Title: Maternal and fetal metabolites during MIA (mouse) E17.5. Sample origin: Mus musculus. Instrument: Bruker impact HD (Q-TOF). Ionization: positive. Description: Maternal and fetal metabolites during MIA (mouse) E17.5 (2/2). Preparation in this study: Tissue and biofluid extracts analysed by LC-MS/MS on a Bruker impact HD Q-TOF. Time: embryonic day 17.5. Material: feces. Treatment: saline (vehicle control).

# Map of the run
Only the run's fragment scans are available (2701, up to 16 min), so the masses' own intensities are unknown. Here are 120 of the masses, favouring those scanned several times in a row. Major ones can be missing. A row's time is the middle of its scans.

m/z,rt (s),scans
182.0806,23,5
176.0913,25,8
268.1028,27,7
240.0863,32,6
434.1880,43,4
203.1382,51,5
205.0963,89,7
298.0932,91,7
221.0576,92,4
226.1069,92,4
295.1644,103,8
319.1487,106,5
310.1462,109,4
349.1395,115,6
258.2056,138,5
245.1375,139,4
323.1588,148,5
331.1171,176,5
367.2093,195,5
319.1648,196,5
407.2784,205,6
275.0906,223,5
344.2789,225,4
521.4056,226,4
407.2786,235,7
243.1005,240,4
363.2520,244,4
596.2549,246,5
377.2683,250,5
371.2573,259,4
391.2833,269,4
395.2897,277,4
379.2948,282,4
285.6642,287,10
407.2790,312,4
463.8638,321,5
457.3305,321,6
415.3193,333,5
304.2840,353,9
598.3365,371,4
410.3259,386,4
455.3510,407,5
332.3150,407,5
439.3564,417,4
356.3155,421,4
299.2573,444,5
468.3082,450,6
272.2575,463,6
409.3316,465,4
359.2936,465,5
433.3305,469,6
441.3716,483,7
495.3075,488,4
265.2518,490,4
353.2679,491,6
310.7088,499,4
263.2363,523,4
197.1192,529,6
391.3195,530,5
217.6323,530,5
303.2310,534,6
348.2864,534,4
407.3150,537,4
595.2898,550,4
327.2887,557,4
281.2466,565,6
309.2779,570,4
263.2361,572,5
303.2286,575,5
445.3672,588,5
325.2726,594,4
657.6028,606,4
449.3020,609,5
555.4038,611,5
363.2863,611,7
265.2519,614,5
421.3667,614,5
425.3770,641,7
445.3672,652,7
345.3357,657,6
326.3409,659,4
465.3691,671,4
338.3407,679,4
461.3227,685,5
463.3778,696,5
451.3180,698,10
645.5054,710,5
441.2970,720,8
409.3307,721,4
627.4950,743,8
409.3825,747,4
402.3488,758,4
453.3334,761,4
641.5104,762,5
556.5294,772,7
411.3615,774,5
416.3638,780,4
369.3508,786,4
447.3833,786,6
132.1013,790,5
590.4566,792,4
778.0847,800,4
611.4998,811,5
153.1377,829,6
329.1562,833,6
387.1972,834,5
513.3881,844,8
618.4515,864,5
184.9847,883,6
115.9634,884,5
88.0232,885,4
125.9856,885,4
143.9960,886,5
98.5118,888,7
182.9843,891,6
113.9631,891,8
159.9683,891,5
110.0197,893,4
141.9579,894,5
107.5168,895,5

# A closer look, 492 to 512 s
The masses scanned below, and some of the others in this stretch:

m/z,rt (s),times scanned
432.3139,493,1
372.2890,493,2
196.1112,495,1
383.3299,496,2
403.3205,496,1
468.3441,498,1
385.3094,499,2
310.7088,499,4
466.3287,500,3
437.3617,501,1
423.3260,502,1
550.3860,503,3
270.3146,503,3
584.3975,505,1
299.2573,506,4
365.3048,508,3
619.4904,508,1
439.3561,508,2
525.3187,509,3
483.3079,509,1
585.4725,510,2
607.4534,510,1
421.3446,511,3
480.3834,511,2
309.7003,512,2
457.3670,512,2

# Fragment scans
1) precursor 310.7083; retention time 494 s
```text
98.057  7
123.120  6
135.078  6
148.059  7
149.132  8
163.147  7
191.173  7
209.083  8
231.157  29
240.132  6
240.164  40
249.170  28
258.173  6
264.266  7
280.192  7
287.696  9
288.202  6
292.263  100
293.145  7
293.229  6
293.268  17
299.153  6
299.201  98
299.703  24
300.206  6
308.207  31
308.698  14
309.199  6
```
No confident match or formula.

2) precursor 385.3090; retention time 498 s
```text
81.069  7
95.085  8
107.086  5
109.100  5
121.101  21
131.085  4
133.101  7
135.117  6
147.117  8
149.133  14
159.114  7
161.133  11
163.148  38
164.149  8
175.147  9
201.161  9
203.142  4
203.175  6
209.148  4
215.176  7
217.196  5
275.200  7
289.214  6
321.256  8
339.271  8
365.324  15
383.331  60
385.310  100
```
The ion is C26H41O2+.

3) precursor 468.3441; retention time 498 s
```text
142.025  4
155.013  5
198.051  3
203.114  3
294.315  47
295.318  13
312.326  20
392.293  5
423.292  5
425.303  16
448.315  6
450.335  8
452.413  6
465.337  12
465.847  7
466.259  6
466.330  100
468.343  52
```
The ion is C23H51NO6P+.

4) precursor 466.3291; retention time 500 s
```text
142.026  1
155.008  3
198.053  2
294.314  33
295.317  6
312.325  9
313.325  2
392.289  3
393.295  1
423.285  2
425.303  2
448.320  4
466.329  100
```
C23H49NO6P+; most likely C23H48NO6P as [M+H]+. No structure assigned. Confidence 0.97. Class: Glycerophospholipids.
Possible structures for C23H48NO6P [M+H]+ (probability): CCCCCCCCC=CCCCCCCCCNCCOP(=O)(O)OCC(O)CO (in silico): 9%; something else: 91%
Peaks: m/z 294.314 C20H40N+; m/z 312.325 C20H42NO+; m/z 392.289 C20H43NO4P+ (C3H6O2 lost); m/z 423.285 C21H44O6P+ (C2H5N lost); m/z 425.303 C21H46O6P+ (C2H3N lost); m/z 448.320 C23H47NO5P+ (H2O lost); m/z 466.329 C23H49NO6P+ precursor

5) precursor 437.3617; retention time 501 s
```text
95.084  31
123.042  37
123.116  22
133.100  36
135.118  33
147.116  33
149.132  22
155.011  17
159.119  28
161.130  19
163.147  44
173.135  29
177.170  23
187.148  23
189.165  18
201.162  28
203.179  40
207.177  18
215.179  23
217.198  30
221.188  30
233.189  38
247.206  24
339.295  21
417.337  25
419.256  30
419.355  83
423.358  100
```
Tentative composition C27H49O4+.

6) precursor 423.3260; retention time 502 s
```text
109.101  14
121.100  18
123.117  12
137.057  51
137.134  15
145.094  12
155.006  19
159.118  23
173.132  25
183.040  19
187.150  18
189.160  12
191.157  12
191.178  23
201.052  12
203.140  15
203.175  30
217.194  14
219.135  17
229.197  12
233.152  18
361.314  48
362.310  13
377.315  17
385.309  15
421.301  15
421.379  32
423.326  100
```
Tentative composition C29H43O2+. Some main peaks are unassigned, so the spectrum may be mixed.

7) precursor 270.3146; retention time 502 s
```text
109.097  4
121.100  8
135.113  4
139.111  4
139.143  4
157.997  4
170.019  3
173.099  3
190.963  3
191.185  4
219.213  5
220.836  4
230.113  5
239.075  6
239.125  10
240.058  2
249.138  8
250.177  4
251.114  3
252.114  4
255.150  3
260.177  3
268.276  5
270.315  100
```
Tentative composition C18H40N+.

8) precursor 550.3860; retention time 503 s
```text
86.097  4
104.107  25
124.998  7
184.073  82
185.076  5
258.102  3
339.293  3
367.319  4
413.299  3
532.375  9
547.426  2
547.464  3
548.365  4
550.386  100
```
Level 3: LPC 20:1 | C28H56NO7P | [M+H]+.
Peaks: m/z 86.097 C5H12N+; m/z 104.107 C5H14NO+; m/z 184.073 C5H15NO4P+; m/z 367.319 C23H43O3+; m/z 532.375 C28H55NO6P+ (H2O lost); m/z 550.386 C28H57NO7P+ precursor

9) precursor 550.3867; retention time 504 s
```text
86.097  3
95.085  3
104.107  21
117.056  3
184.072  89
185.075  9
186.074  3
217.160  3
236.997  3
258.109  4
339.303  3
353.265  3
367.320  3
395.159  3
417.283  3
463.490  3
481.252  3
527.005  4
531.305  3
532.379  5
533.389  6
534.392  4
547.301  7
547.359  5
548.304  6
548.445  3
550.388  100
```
lysophosphatidylcholine; LPC 20:1; C28H56NO7P; [M+H]+.
Peaks: m/z 104.107 C5H14NO+; m/z 184.072 C5H15NO4P+; m/z 258.109 C8H21NO6P+; m/z 550.388 C28H57NO7P+ precursor

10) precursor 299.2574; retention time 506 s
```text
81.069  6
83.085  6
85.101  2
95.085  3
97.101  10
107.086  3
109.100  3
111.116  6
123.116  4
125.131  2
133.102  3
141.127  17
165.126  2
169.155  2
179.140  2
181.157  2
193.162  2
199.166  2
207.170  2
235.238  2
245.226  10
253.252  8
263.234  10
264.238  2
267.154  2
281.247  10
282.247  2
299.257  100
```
The ion is C18H35O3+. Confidence 1.00.
Peaks: m/z 81.069 C6H9+; m/z 83.085 C6H11+; m/z 85.101 C6H13+; m/z 95.085 C7H11+; m/z 97.101 C7H13+; m/z 107.086 C8H11+; m/z 109.100 C8H13+; m/z 111.116 C8H15+; m/z 123.116 C9H15+; m/z 125.131 C9H17+; m/z 141.127 C9H17O+; m/z 181.157 C12H21O+; m/z 245.226 C18H29+ (3 H2O lost); m/z 253.252 C17H33O+ (CH2O2 lost); m/z 263.234 C18H31O+ (2 H2O lost); m/z 281.247 C18H33O2+ (H2O lost); m/z 299.257 C18H35O3+ precursor

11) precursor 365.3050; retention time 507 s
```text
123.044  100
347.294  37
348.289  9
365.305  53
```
C23H41O3+; most likely C23H40O3 as [M+H]+. No structure assigned. Confidence 0.95.
Possible structures for C23H40O3 [M+H]+ (probability): 5-[(2R)-2-hydroxyheptadecyl]benzene-1,3-diol, CCCCCCCCCCCCCCCC(O)Cc1cc(O)cc(O)c1: 4%; Hansfordiol A, CC(O)CCCCCCCCCCCCCCCc1cc(O)cc(O)c1: 3%; Hansfordiol C, CCC(O)CCCCCCCCCCCCCCc1cc(O)cc(O)c1: 3%; something else: 90%
Peaks: m/z 123.044 C7H7O2+; m/z 347.294 C23H39O2+ (H2O lost); m/z 365.305 C23H41O3+ precursor

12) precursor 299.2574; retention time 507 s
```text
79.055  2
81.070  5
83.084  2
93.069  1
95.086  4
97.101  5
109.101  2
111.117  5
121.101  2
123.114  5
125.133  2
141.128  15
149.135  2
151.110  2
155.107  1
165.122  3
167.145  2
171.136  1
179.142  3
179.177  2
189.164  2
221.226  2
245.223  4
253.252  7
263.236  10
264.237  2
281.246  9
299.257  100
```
The ion is C18H35O3+. Confidence 1.00.
Peaks: m/z 79.055 C6H7+; m/z 81.070 C6H9+; m/z 93.069 C7H9+; m/z 95.086 C7H11+; m/z 97.101 C7H13+; m/z 109.101 C8H13+; m/z 111.117 C8H15+; m/z 121.101 C9H13+; m/z 125.133 C9H17+; m/z 141.128 C9H17O+; m/z 151.110 C10H15O+; m/z 155.107 C9H15O2+; m/z 221.226 C16H29+ (C2H6O3 lost); m/z 253.252 C17H33O+ (CH2O2 lost); m/z 263.236 C18H31O+ (2 H2O lost); m/z 281.246 C18H33O2+ (H2O lost); m/z 299.257 C18H35O3+ precursor

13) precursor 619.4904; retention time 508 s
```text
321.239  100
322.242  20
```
Tentative composition C36H68NaO6+. Confidence 0.82.

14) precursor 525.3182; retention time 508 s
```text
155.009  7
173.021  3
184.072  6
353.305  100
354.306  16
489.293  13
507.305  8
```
A weak lead: LPG 19:1, C25H49O9P, [M+H]+. Confidence 0.59.
Peaks: m/z 155.009 C3H8O5P+; m/z 353.305 C22H41O3+; m/z 489.293 C25H46O7P+ (2 H2O lost); m/z 507.305 C25H48O8P+ (H2O lost)

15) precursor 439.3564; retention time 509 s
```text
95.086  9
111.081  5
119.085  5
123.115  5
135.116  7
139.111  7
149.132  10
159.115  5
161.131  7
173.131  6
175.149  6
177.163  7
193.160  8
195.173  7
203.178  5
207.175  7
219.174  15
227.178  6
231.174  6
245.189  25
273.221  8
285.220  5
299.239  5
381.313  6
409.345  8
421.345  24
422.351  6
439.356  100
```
The ion is C30H47O2+. Confidence 1.00.
Peaks: m/z 95.086 C7H11+; m/z 119.085 C9H11+; m/z 123.115 C9H15+; m/z 135.116 C10H15+; m/z 139.111 C9H15O+; m/z 149.132 C11H17+; m/z 161.131 C12H17+; m/z 173.131 C13H17+; m/z 177.163 C13H21+; m/z 195.173 C13H23O+; m/z 203.178 C15H23+; m/z 207.175 C14H23O+; m/z 219.174 C15H23O+; m/z 227.178 C17H23+; m/z 231.174 C16H23O+; m/z 245.189 C17H25O+; m/z 273.221 C19H29O+; m/z 285.220 C20H29O+; m/z 381.313 C27H41O+ (C3H6O lost); m/z 409.345 C29H45O+ (CH2O lost); m/z 421.345 C30H45O+ (H2O lost); m/z 439.356 C30H47O2+ precursor

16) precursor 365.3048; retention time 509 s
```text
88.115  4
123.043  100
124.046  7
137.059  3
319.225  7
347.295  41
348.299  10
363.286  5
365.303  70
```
C23H41O3+; most likely C23H40O3 as [M+H]+. No structure assigned. Confidence 0.97.
Possible structures for C23H40O3 [M+H]+ (probability): 5-[(2R)-2-hydroxyheptadecyl]benzene-1,3-diol, CCCCCCCCCCCCCCCC(O)Cc1cc(O)cc(O)c1: 4%; Hansfordiol A, CC(O)CCCCCCCCCCCCCCCc1cc(O)cc(O)c1: 3%; Hansfordiol C, CCC(O)CCCCCCCCCCCCCCc1cc(O)cc(O)c1: 3%; something else: 90%
Peaks: m/z 123.043 C7H7O2+; m/z 347.295 C23H39O2+ (H2O lost); m/z 365.303 C23H41O3+ precursor

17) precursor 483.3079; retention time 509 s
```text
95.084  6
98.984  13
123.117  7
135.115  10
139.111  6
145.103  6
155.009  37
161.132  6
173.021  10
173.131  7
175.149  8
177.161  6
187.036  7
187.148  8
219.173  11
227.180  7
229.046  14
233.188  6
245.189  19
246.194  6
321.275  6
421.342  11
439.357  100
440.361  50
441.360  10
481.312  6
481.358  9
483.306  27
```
Tentative composition C23H48O8P+. Some main peaks are unassigned, so the spectrum may be mixed.

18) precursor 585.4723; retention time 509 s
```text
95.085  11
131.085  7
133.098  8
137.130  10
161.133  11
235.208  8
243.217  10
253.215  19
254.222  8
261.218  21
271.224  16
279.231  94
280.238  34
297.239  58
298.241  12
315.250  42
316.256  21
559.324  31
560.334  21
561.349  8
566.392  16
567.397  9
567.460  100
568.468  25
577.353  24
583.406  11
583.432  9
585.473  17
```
Precursor loses H2O to 567.460. By mass alone: 131.085 C10H11+, 95.085 C7H11+.

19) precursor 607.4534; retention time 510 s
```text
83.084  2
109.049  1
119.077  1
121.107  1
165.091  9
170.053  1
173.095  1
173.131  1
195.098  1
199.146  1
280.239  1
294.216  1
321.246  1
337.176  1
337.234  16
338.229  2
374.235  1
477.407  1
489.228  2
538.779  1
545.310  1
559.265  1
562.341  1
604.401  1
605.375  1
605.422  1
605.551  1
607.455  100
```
Tentative composition C36H63O7+. This scan alone may not settle the call. Confidence 0.79.
Possible structures for C36H62O7 [M+H]+ (probability): Cc1c(C)c2c(c(C)c1OC(=O)OCCC(CO)(CO)CO)CCC(C)(CCCC(C)CCCC(C)CCCC(C)C)O2: 10%; something else: 90%
Peaks: m/z 83.084 C6H11+; m/z 109.049 C3H9O4+; m/z 165.091 C10H13O2+; m/z 173.095 C12H13O+; m/z 173.131 C13H17+; m/z 337.234 C20H33O4+; m/z 477.407 C34H53O+; m/z 607.455 C36H63O7+ precursor

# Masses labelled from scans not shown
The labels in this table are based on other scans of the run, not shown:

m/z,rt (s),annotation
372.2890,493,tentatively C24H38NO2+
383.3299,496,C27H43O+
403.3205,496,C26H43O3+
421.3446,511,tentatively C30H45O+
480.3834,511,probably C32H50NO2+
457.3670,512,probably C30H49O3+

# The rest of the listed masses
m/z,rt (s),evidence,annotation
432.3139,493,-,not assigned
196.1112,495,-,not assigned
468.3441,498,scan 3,probably C23H51NO6P+
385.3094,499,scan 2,probably C26H41O2+
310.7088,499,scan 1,not assigned
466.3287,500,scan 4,probably C23H48NO6P [M+H]+
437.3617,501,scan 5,tentatively C27H49O4+
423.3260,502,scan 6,tentatively C29H43O2+ (the spectrum may be mixed)
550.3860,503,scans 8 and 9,"LPC 20:1, C28H56NO7P [M+H]+"
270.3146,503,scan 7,tentatively C18H40N+
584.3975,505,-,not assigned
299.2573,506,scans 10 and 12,C18H35O3+
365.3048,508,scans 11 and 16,probably C23H40O3 [M+H]+
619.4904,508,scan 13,tentatively C36H68NaO6+
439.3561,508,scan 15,C30H47O2+
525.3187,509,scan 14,"tentatively LPG 19:1, C25H49O9P [M+H]+"
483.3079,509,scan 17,tentatively C23H48O8P+ (the spectrum may be mixed)
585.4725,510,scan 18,not assigned
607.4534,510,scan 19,tentatively C36H63O7+
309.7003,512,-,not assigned